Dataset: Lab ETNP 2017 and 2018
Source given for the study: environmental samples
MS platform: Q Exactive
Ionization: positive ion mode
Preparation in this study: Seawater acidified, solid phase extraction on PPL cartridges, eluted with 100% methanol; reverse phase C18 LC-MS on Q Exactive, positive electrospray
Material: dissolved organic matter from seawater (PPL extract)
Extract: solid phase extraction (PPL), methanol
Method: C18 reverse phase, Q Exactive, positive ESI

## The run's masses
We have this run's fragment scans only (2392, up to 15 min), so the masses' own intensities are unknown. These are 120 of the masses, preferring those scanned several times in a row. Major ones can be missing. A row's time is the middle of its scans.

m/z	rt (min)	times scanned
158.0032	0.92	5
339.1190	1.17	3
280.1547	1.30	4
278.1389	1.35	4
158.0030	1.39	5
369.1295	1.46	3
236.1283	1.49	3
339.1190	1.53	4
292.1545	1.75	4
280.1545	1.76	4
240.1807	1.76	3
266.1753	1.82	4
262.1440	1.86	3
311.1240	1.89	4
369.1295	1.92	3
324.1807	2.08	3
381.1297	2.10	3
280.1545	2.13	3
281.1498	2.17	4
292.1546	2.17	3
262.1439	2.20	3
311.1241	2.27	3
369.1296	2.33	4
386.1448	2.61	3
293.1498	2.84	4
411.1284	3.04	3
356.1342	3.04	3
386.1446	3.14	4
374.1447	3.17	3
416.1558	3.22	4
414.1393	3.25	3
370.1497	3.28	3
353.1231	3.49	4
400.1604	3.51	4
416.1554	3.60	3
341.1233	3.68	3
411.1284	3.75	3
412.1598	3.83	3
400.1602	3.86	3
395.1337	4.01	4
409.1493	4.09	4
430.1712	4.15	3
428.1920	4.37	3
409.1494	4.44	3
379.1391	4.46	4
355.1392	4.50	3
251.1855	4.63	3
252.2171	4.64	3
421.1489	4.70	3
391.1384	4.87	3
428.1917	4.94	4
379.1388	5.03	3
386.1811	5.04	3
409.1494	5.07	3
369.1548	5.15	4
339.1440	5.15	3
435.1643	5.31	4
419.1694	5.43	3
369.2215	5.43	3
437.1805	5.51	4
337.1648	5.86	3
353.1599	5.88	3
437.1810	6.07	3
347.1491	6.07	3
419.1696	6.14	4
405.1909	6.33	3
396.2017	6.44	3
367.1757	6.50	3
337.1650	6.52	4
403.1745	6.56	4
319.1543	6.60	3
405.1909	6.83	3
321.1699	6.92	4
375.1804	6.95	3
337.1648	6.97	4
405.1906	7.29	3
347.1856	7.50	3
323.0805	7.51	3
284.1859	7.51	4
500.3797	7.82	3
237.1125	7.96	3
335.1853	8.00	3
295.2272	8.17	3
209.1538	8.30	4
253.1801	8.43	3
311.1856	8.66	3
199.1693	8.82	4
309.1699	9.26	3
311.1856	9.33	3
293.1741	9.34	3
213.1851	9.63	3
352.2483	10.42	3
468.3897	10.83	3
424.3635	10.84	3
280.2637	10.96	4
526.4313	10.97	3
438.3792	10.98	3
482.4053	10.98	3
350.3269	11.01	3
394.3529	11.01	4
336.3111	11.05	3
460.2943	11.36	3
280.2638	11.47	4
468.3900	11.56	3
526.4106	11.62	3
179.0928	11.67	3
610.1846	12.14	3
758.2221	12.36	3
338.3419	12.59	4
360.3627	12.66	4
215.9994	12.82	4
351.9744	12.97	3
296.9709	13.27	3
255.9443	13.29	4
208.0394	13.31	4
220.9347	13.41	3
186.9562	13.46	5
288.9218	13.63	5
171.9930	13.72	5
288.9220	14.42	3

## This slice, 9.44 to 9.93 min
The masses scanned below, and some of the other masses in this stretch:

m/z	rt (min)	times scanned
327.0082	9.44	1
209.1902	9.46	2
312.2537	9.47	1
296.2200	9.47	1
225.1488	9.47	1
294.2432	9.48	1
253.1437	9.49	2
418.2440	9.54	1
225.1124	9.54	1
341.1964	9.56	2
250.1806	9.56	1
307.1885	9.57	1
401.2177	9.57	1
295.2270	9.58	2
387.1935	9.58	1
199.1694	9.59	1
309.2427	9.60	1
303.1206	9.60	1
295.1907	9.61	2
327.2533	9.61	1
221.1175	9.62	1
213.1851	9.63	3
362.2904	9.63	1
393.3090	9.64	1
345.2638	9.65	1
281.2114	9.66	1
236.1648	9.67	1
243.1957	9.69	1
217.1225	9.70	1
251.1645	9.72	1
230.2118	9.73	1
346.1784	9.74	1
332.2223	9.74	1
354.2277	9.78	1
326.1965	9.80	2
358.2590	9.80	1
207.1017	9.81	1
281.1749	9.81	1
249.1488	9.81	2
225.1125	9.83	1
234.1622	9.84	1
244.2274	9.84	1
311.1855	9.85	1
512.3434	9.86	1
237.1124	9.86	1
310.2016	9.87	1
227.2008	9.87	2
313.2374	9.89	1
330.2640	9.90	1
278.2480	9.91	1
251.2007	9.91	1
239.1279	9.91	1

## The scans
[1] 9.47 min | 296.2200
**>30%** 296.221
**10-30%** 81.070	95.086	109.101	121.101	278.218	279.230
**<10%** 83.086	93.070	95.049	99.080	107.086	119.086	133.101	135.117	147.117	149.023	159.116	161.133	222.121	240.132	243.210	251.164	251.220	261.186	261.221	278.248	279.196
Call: Ion formula C15H31NNaO3+; adduct and structure open. This ion alone may not settle the call.
Peak assignments:
296.221 C15H31NNaO3+ (precursor)
161.133 C12H17+
159.116 C12H15+
147.117 C11H15+
135.117 C10H15+
133.101 C10H13+
121.101 C9H13+
119.086 C9H11+
109.101 C8H13+
107.086 C8H11+
99.080 C6H11O+
95.086 C7H11+
95.049 C6H7O+
93.070 C7H9+
83.086 C6H11+
81.070 C6H9+

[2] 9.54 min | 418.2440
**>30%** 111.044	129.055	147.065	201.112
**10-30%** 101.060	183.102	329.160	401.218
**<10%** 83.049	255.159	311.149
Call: Tentative: (AA-BD)2 cylic (C20H32O8, [M+NH4]+), O=C1CCCCC(=O)OCCCCOC(=O)CCCCC(=O)OCCCCO1, or a close isomer.
Peak assignments:
401.218 C20H33O8+
255.159 C14H23O4+
201.112 C10H17O4+
183.102 C10H15O3+
147.065 C6H11O4+
129.055 C6H9O3+
111.044 C6H7O2+
101.060 C5H9O2+
83.049 C5H7O+

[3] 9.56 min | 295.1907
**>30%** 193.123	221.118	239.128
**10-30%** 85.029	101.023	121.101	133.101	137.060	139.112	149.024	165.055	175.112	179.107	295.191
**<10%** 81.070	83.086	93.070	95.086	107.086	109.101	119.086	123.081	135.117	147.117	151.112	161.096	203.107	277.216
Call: Ion formula C17H27O4+; adduct and structure open.
Peak assignments:
295.191 C17H27O4+ (precursor)
239.128 C13H19O4+
221.118 C13H17O3+
193.123 C12H17O2+
179.107 C11H15O2+
175.112 C12H15O+
165.055 C9H9O3+
161.096 C11H13O+
151.112 C10H15O+
149.024 C8H5O3+
147.117 C11H15+
139.112 C9H15O+
137.060 C8H9O2+
135.117 C10H15+
133.101 C10H13+
123.081 C8H11O+
121.101 C9H13+
119.086 C9H11+
109.101 C8H13+
107.086 C8H11+
101.023 C4H5O3+
95.086 C7H11+
93.070 C7H9+
85.029 C4H5O2+
83.086 C6H11+
81.070 C6H9+

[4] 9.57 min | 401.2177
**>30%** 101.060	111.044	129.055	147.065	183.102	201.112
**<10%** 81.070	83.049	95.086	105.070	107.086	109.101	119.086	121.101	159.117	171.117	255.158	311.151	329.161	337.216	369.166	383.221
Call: Appears at about the same time as scan 2, and together they fit one molecule, C20H32O8, as [M+NH4]+ there and [M+H]+ here. The ion is then C20H33O8+.
Peak assignments:
255.158 C14H23O4+
201.112 C10H17O4+
183.102 C10H15O3+
147.065 C6H11O4+
129.055 C6H9O3+
119.086 C9H11+
111.044 C6H7O2+
101.060 C5H9O2+
83.049 C5H7O+

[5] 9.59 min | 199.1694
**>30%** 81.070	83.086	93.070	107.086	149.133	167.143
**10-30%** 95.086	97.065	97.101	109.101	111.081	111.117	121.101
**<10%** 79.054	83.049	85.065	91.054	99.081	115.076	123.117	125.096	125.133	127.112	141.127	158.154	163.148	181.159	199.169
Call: Ion formula C12H23O2+; adduct and structure open.
Peak assignments:
199.169 C12H23O2+ (precursor)
167.143 C11H19O+
163.148 C12H19+
149.133 C11H17+
125.133 C9H17+
125.096 C8H13O+
123.117 C9H15+
121.101 C9H13+
111.117 C8H15+
111.081 C7H11O+
109.101 C8H13+
107.086 C8H11+
99.081 C6H11O+
97.101 C7H13+
97.065 C6H9O+
95.086 C7H11+
93.070 C7H9+
85.065 C5H9O+
83.086 C6H11+
83.049 C5H7O+
81.070 C6H9+
79.054 C6H7+

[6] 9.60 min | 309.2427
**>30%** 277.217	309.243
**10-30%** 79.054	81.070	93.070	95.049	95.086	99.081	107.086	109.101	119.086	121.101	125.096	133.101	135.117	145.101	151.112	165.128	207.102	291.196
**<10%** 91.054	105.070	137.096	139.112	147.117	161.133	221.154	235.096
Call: Ion formula C19H33O3+; adduct and structure open.
Peak assignments:
309.243 C19H33O3+ (precursor)
277.217 C18H29O2+
221.154 C14H21O2+
165.128 C11H17O+
161.133 C12H17+
151.112 C10H15O+
147.117 C11H15+
145.101 C11H13+
139.112 C9H15O+
137.096 C9H13O+
135.117 C10H15+
133.101 C10H13+
125.096 C8H13O+
121.101 C9H13+
119.086 C9H11+
109.101 C8H13+
107.086 C8H11+
105.070 C8H9+
99.081 C6H11O+
95.086 C7H11+
95.049 C6H7O+
93.070 C7H9+
91.054 C7H7+
81.070 C6H9+
79.054 C6H7+

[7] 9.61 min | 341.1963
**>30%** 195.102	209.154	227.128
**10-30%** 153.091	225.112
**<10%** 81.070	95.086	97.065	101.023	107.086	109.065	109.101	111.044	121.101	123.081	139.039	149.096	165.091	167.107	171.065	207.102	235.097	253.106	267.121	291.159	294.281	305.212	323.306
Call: C18H29O6+; most likely C18H28O6 as [M+H]+. No structure assigned.
Peak assignments:
227.128 C12H19O4+
225.112 C12H17O4+
209.154 C13H21O2+
195.102 C11H15O3+
167.107 C10H15O2+
153.091 C9H13O2+
139.039 C7H7O3+
107.086 C8H11+

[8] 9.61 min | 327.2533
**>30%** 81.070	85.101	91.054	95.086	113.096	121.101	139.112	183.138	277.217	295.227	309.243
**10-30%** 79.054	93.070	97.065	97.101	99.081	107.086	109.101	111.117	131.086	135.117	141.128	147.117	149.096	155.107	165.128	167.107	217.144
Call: C19H35O4+; most likely C19H34O4 as [M+H]+. No structure assigned. Likely class: Fatty Acyls.
Peak assignments:
309.243 C19H33O3+
295.227 C18H31O3+
277.217 C18H29O2+
217.144 C11H21O4+
183.138 C11H19O2+
167.107 C10H15O2+
165.128 C11H17O+
155.107 C9H15O2+
149.096 C10H13O+
147.117 C11H15+
141.128 C9H17O+
139.112 C9H15O+
135.117 C10H15+
131.086 C10H11+
121.101 C9H13+
113.096 C7H13O+
111.117 C8H15+
109.101 C8H13+
107.086 C8H11+
99.081 C6H11O+
97.101 C7H13+
97.065 C6H9O+
95.086 C7H11+
93.070 C7H9+
91.054 C7H7+
85.101 C6H13+
81.070 C6H9+
79.054 C6H7+

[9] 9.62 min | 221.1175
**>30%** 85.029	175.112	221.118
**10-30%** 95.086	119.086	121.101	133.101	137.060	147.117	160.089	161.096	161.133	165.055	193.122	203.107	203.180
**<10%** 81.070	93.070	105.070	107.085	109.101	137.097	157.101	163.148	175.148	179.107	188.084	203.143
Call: Ion formula C13H17O3+; adduct and structure open.
Peak assignments:
221.118 C13H17O3+ (precursor)
203.107 C13H15O2+
193.122 C12H17O2+
179.107 C11H15O2+
175.112 C12H15O+
165.055 C9H9O3+
161.096 C11H13O+
160.089 C11H12O+•
157.101 C12H13+
147.117 C11H15+
137.097 C9H13O+
137.060 C8H9O2+
133.101 C10H13+
121.101 C9H13+
119.086 C9H11+
109.101 C8H13+
107.085 C8H11+
105.070 C8H9+
95.086 C7H11+
93.070 C7H9+
85.029 C4H5O2+
81.070 C6H9+

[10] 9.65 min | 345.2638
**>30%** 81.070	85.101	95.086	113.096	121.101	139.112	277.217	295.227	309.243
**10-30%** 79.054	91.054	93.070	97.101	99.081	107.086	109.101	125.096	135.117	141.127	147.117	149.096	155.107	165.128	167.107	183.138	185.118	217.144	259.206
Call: Tentatively the lipid FA 18:1;O3 methyl ester (C19H36O5, [M+H]+).
Peak assignments:
309.243 C19H33O3+
295.227 C18H31O3+
277.217 C18H29O2+
259.206 C18H27O+
217.144 C11H21O4+
185.118 C10H17O3+
183.138 C11H19O2+
167.107 C10H15O2+
165.128 C11H17O+
155.107 C9H15O2+
149.096 C10H13O+
147.117 C11H15+
141.127 C9H17O+
139.112 C9H15O+
135.117 C10H15+
125.096 C8H13O+
121.101 C9H13+
113.096 C7H13O+
109.101 C8H13+
107.086 C8H11+
99.081 C6H11O+
97.101 C7H13+
95.086 C7H11+
93.070 C7H9+
91.054 C7H7+
85.101 C6H13+
81.070 C6H9+
79.054 C6H7+

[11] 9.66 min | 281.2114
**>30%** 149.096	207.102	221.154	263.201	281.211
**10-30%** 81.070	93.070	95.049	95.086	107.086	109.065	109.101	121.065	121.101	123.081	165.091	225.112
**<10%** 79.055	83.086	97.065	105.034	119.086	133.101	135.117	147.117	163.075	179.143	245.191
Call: Ion formula C17H29O3+; adduct and structure open.
Peak assignments:
281.211 C17H29O3+ (precursor)
263.201 C17H27O2+
245.191 C17H25O+
221.154 C14H21O2+
179.143 C12H19O+
165.091 C10H13O2+
149.096 C10H13O+
147.117 C11H15+
135.117 C10H15+
133.101 C10H13+
123.081 C8H11O+
121.101 C9H13+
121.065 C8H9O+
119.086 C9H11+
109.101 C8H13+
109.065 C7H9O+
107.086 C8H11+
105.034 C7H5O+
97.065 C6H9O+
95.086 C7H11+
95.049 C6H7O+
93.070 C7H9+
83.086 C6H11+
81.070 C6H9+
79.055 C6H7+

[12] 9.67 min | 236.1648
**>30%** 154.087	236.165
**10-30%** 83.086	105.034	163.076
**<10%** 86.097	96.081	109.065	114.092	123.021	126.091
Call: Ion formula C14H22NO2+; adduct and structure open.
Peak assignments:
236.165 C14H22NO2+ (precursor)
163.076 C10H11O2+
154.087 C8H12NO2+
126.091 C7H12NO+
114.092 C6H12NO+
109.065 C7H9O+
105.034 C7H5O+
86.097 C5H12N+
83.086 C6H11+

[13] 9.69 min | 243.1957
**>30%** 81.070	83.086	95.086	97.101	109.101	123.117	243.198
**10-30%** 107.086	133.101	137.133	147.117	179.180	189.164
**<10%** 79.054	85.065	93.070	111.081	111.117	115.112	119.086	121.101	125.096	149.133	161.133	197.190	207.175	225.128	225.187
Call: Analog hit: Brassylic acid | O=C(O)CCCCCCCCCCCC(=O)O | [M+H-H2O]+ | delta +16.0313 | +CH4. Ion formula C14H27O3+. Treat the relationship as a lead only.
Peak assignments:
243.198 C14H27O3+ (precursor)
207.175 C14H23O+
197.190 C13H25O+
189.164 C14H21+
179.180 C13H23+
161.133 C12H17+
149.133 C11H17+
147.117 C11H15+
137.133 C10H17+
133.101 C10H13+
125.096 C8H13O+
123.117 C9H15+
121.101 C9H13+
119.086 C9H11+
115.112 C7H15O+
111.117 C8H15+
111.081 C7H11O+
109.101 C8H13+
107.086 C8H11+
97.101 C7H13+
95.086 C7H11+
93.070 C7H9+
85.065 C5H9O+
83.086 C6H11+
81.070 C6H9+
79.054 C6H7+

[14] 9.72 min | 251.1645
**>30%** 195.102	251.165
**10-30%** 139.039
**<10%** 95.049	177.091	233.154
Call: Ion formula C15H23O3+; adduct and structure open.
Peak assignments:
251.165 C15H23O3+ (precursor)
195.102 C11H15O3+
139.039 C7H7O3+

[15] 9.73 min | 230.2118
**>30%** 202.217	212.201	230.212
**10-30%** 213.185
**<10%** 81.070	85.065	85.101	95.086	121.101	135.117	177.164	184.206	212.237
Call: C13H28NO2+; most likely C13H27NO2 as [M+H]+. No structure assigned.
Peak assignments:
230.212 C13H28NO2+ (precursor)
213.185 C13H25O2+
212.201 C13H26NO+
202.217 C12H28NO+
184.206 C12H26N+

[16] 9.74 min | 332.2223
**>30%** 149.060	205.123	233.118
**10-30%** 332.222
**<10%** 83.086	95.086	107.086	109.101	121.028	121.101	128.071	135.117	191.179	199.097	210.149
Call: Ion formula C20H30NO3+; adduct and structure open.
Peak assignments:
332.222 C20H30NO3+ (precursor)
233.118 C14H17O3+
205.123 C13H17O2+
149.060 C9H9O2+
135.117 C10H15+
121.028 C7H5O2+

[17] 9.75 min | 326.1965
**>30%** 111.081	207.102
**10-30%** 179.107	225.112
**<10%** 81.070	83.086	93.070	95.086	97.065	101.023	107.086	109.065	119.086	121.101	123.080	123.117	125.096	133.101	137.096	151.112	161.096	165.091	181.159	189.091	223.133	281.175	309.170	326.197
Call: C17H28NO5+; most likely C17H24O5 as [M+NH4]+. No structure assigned.
Peak assignments:
326.197 C17H28NO5+ (precursor)
309.170 C17H25O5+
225.112 C12H17O4+
223.133 C13H19O3+
207.102 C12H15O3+
179.107 C11H15O2+
165.091 C10H13O2+
161.096 C11H13O+
151.112 C10H15O+
137.096 C9H13O+
125.096 C8H13O+
123.117 C9H15+
121.101 C9H13+
119.086 C9H11+
111.081 C7H11O+
107.086 C8H11+
101.023 C4H5O3+
97.065 C6H9O+
95.086 C7H11+

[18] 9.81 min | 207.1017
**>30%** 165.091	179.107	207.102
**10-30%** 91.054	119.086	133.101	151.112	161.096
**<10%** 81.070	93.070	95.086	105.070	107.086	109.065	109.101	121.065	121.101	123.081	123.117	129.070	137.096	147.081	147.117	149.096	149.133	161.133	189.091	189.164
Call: Ion formula C12H15O3+; adduct and structure open.
Peak assignments:
207.102 C12H15O3+ (precursor)
189.091 C12H13O2+
179.107 C11H15O2+
165.091 C10H13O2+
161.096 C11H13O+
151.112 C10H15O+
149.096 C10H13O+
147.081 C10H11O+
137.096 C9H13O+
133.101 C10H13+
129.070 C10H9+
123.117 C9H15+
123.081 C8H11O+
121.101 C9H13+
121.065 C8H9O+
119.086 C9H11+
109.101 C8H13+
109.065 C7H9O+
107.086 C8H11+
105.070 C8H9+
95.086 C7H11+
93.070 C7H9+
91.054 C7H7+
81.070 C6H9+

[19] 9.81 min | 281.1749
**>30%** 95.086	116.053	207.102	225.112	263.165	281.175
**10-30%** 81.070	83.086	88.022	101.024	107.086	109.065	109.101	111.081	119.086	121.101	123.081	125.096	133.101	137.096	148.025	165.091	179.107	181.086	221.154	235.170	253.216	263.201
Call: Ion formula C16H25O4+; adduct and structure open.
Peak assignments:
281.175 C16H25O4+ (precursor)
263.165 C16H23O3+
235.170 C15H23O2+
225.112 C12H17O4+
221.154 C14H21O2+
207.102 C12H15O3+
181.086 C10H13O3+
179.107 C11H15O2+
165.091 C10H13O2+
137.096 C9H13O+
133.101 C10H13+
125.096 C8H13O+
123.081 C8H11O+
121.101 C9H13+
119.086 C9H11+
111.081 C7H11O+
109.101 C8H13+
109.065 C7H9O+
107.086 C8H11+
101.024 C4H5O3+
95.086 C7H11+
83.086 C6H11+
81.070 C6H9+

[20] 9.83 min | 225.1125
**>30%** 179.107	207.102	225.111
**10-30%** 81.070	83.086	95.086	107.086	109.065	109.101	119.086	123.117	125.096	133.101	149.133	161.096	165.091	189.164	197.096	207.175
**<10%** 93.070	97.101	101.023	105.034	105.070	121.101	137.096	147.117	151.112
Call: Ion formula C12H17O4+; adduct and structure open.
Peak assignments:
225.111 C12H17O4+ (precursor)
207.102 C12H15O3+
179.107 C11H15O2+
165.091 C10H13O2+
161.096 C11H13O+
151.112 C10H15O+
147.117 C11H15+
137.096 C9H13O+
133.101 C10H13+
125.096 C8H13O+
123.117 C9H15+
121.101 C9H13+
119.086 C9H11+
109.101 C8H13+
109.065 C7H9O+
107.086 C8H11+
105.070 C8H9+
105.034 C7H5O+
101.023 C4H5O3+
97.101 C7H13+
95.086 C7H11+
93.070 C7H9+
83.086 C6H11+
81.070 C6H9+

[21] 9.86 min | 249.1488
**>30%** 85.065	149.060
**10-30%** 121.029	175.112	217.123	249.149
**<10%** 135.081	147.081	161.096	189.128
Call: Ion formula C15H21O3+; adduct and structure open.
Peak assignments:
249.149 C15H21O3+ (precursor)
217.123 C14H17O2+
189.128 C13H17O+
175.112 C12H15O+
149.060 C9H9O2+
121.029 C7H5O2+
85.065 C5H9O+

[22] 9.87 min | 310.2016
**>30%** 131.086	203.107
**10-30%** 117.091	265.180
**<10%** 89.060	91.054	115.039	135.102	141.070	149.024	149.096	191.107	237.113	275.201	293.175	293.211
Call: C17H28NO4+; most likely C17H24O4 as [M+NH4]+. No structure assigned.
Peak assignments:
293.175 C17H25O4+
265.180 C16H25O3+
237.113 C13H17O4+
149.096 C10H13O+
141.070 C11H9+
135.102 C6H15O3+
131.086 C10H11+
117.091 C6H13O2+

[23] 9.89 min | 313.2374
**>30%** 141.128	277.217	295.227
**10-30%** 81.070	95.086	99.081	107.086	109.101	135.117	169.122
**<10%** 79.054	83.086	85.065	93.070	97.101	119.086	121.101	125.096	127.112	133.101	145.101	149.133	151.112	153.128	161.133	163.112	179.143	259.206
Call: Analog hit: FA 18:2;O | [M+H]+ | delta +15.9949 | +O. Ion C18H33O4+, neutral C18H32O4. Likely change: an extra oxygen (hydroxylated or oxidized form). The formula is firmer than the structure.
Peak assignments:
295.227 C18H31O3+
277.217 C18H29O2+
259.206 C18H27O+
179.143 C12H19O+
169.122 C10H17O2+
163.112 C11H15O+
161.133 C12H17+
153.128 C10H17O+
151.112 C10H15O+
149.133 C11H17+
145.101 C11H13+
135.117 C10H15+
133.101 C10H13+
127.112 C8H15O+
125.096 C8H13O+
121.101 C9H13+
119.086 C9H11+
109.101 C8H13+
107.086 C8H11+
99.081 C6H11O+
97.101 C7H13+
95.086 C7H11+
93.070 C7H9+
83.086 C6H11+
81.070 C6H9+
79.054 C6H7+

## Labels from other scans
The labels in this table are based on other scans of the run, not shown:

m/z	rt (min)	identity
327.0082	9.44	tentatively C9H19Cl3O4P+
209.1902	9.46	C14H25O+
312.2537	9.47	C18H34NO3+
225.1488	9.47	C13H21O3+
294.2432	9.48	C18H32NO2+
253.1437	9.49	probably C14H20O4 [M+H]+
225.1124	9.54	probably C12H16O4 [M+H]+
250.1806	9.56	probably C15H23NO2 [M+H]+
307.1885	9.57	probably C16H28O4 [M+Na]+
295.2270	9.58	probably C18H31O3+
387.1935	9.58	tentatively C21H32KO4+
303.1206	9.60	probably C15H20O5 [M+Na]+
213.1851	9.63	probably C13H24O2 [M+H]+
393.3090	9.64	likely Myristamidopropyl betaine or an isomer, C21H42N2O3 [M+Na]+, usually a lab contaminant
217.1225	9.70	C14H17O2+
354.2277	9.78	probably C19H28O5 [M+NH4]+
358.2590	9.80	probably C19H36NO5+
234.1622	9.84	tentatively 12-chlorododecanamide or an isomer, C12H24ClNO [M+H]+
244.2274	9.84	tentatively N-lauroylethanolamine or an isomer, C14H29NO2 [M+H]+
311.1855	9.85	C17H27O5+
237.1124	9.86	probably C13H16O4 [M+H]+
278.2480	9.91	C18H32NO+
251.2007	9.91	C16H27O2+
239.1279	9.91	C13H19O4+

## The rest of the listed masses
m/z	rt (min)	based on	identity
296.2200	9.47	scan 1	probably C15H31NNaO3+
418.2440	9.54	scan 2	tentatively (AA-BD)2 cylic or an isomer, C20H32O8 [M+NH4]+, usually a lab contaminant
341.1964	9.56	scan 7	probably C18H28O6 [M+H]+
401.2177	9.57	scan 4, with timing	probably [M+H]+ of the molecule that gives 418.2440 (tentatively (AA-BD)2 cylic or an isomer), usually a lab contaminant
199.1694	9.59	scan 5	C12H23O2+
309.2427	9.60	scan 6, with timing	probably [M+H-2H2O]+ of the molecule that gives 345.2638 (tentatively FA 18:1;O3 methyl ester)
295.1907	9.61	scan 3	C17H27O4+
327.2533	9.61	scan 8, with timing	probably [M+H-H2O]+ of the molecule that gives 345.2638 (tentatively FA 18:1;O3 methyl ester)
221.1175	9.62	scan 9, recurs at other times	C13H17O3+ (perhaps background, or a peak's tail)
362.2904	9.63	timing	probably [M+NH4]+ of the molecule that gives 345.2638 (tentatively FA 18:1;O3 methyl ester)
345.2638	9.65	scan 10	tentatively FA 18:1;O3 methyl ester, C19H36O5 [M+H]+
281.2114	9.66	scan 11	C17H29O3+
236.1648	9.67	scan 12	C14H22NO2+
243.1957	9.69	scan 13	C14H27O3+
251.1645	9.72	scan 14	C15H23O3+
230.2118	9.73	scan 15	probably C13H27NO2 [M+H]+
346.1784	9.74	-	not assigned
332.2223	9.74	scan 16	C20H30NO3+
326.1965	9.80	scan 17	probably C17H24O5 [M+NH4]+
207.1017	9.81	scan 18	C12H15O3+
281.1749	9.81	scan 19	C16H25O4+
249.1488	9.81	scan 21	C15H21O3+
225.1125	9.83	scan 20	C12H17O4+
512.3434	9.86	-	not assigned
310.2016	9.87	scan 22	probably C17H24O4 [M+NH4]+
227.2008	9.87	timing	probably [M+H-NH3]+ of the molecule that gives 244.2274 (tentatively N-lauroylethanolamine or an isomer)
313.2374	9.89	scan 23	probably C18H32O4 [M+H]+
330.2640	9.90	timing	probably [M+NH4]+ of the molecule that gives 313.2374 (C18H32O4)

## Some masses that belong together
- At 9.54 min, 2 masses probably come from one molecule, tentatively (AA-BD)2 cylic or an isomer (C20H32O8), usually a lab contaminant: 418.2440 [M+NH4]+ and 401.2177 [M+H]+.
- At 9.65 min, 4 masses probably come from one molecule, tentatively FA 18:1;O3 methyl ester (C19H36O5): 345.2638 [M+H]+, 362.2904 [M+NH4]+, 327.2533 [M+H-H2O]+ and 309.2427 [M+H-2H2O]+.
- At 9.84 min, 2 masses probably come from one molecule, tentatively N-lauroylethanolamine or an isomer (C14H29NO2): 244.2274 [M+H]+ and 227.2008 [M+H-NH3]+.
- At 9.89 min, 2 masses probably come from one molecule, C18H32O4: 313.2374 [M+H]+ and 330.2640 [M+NH4]+.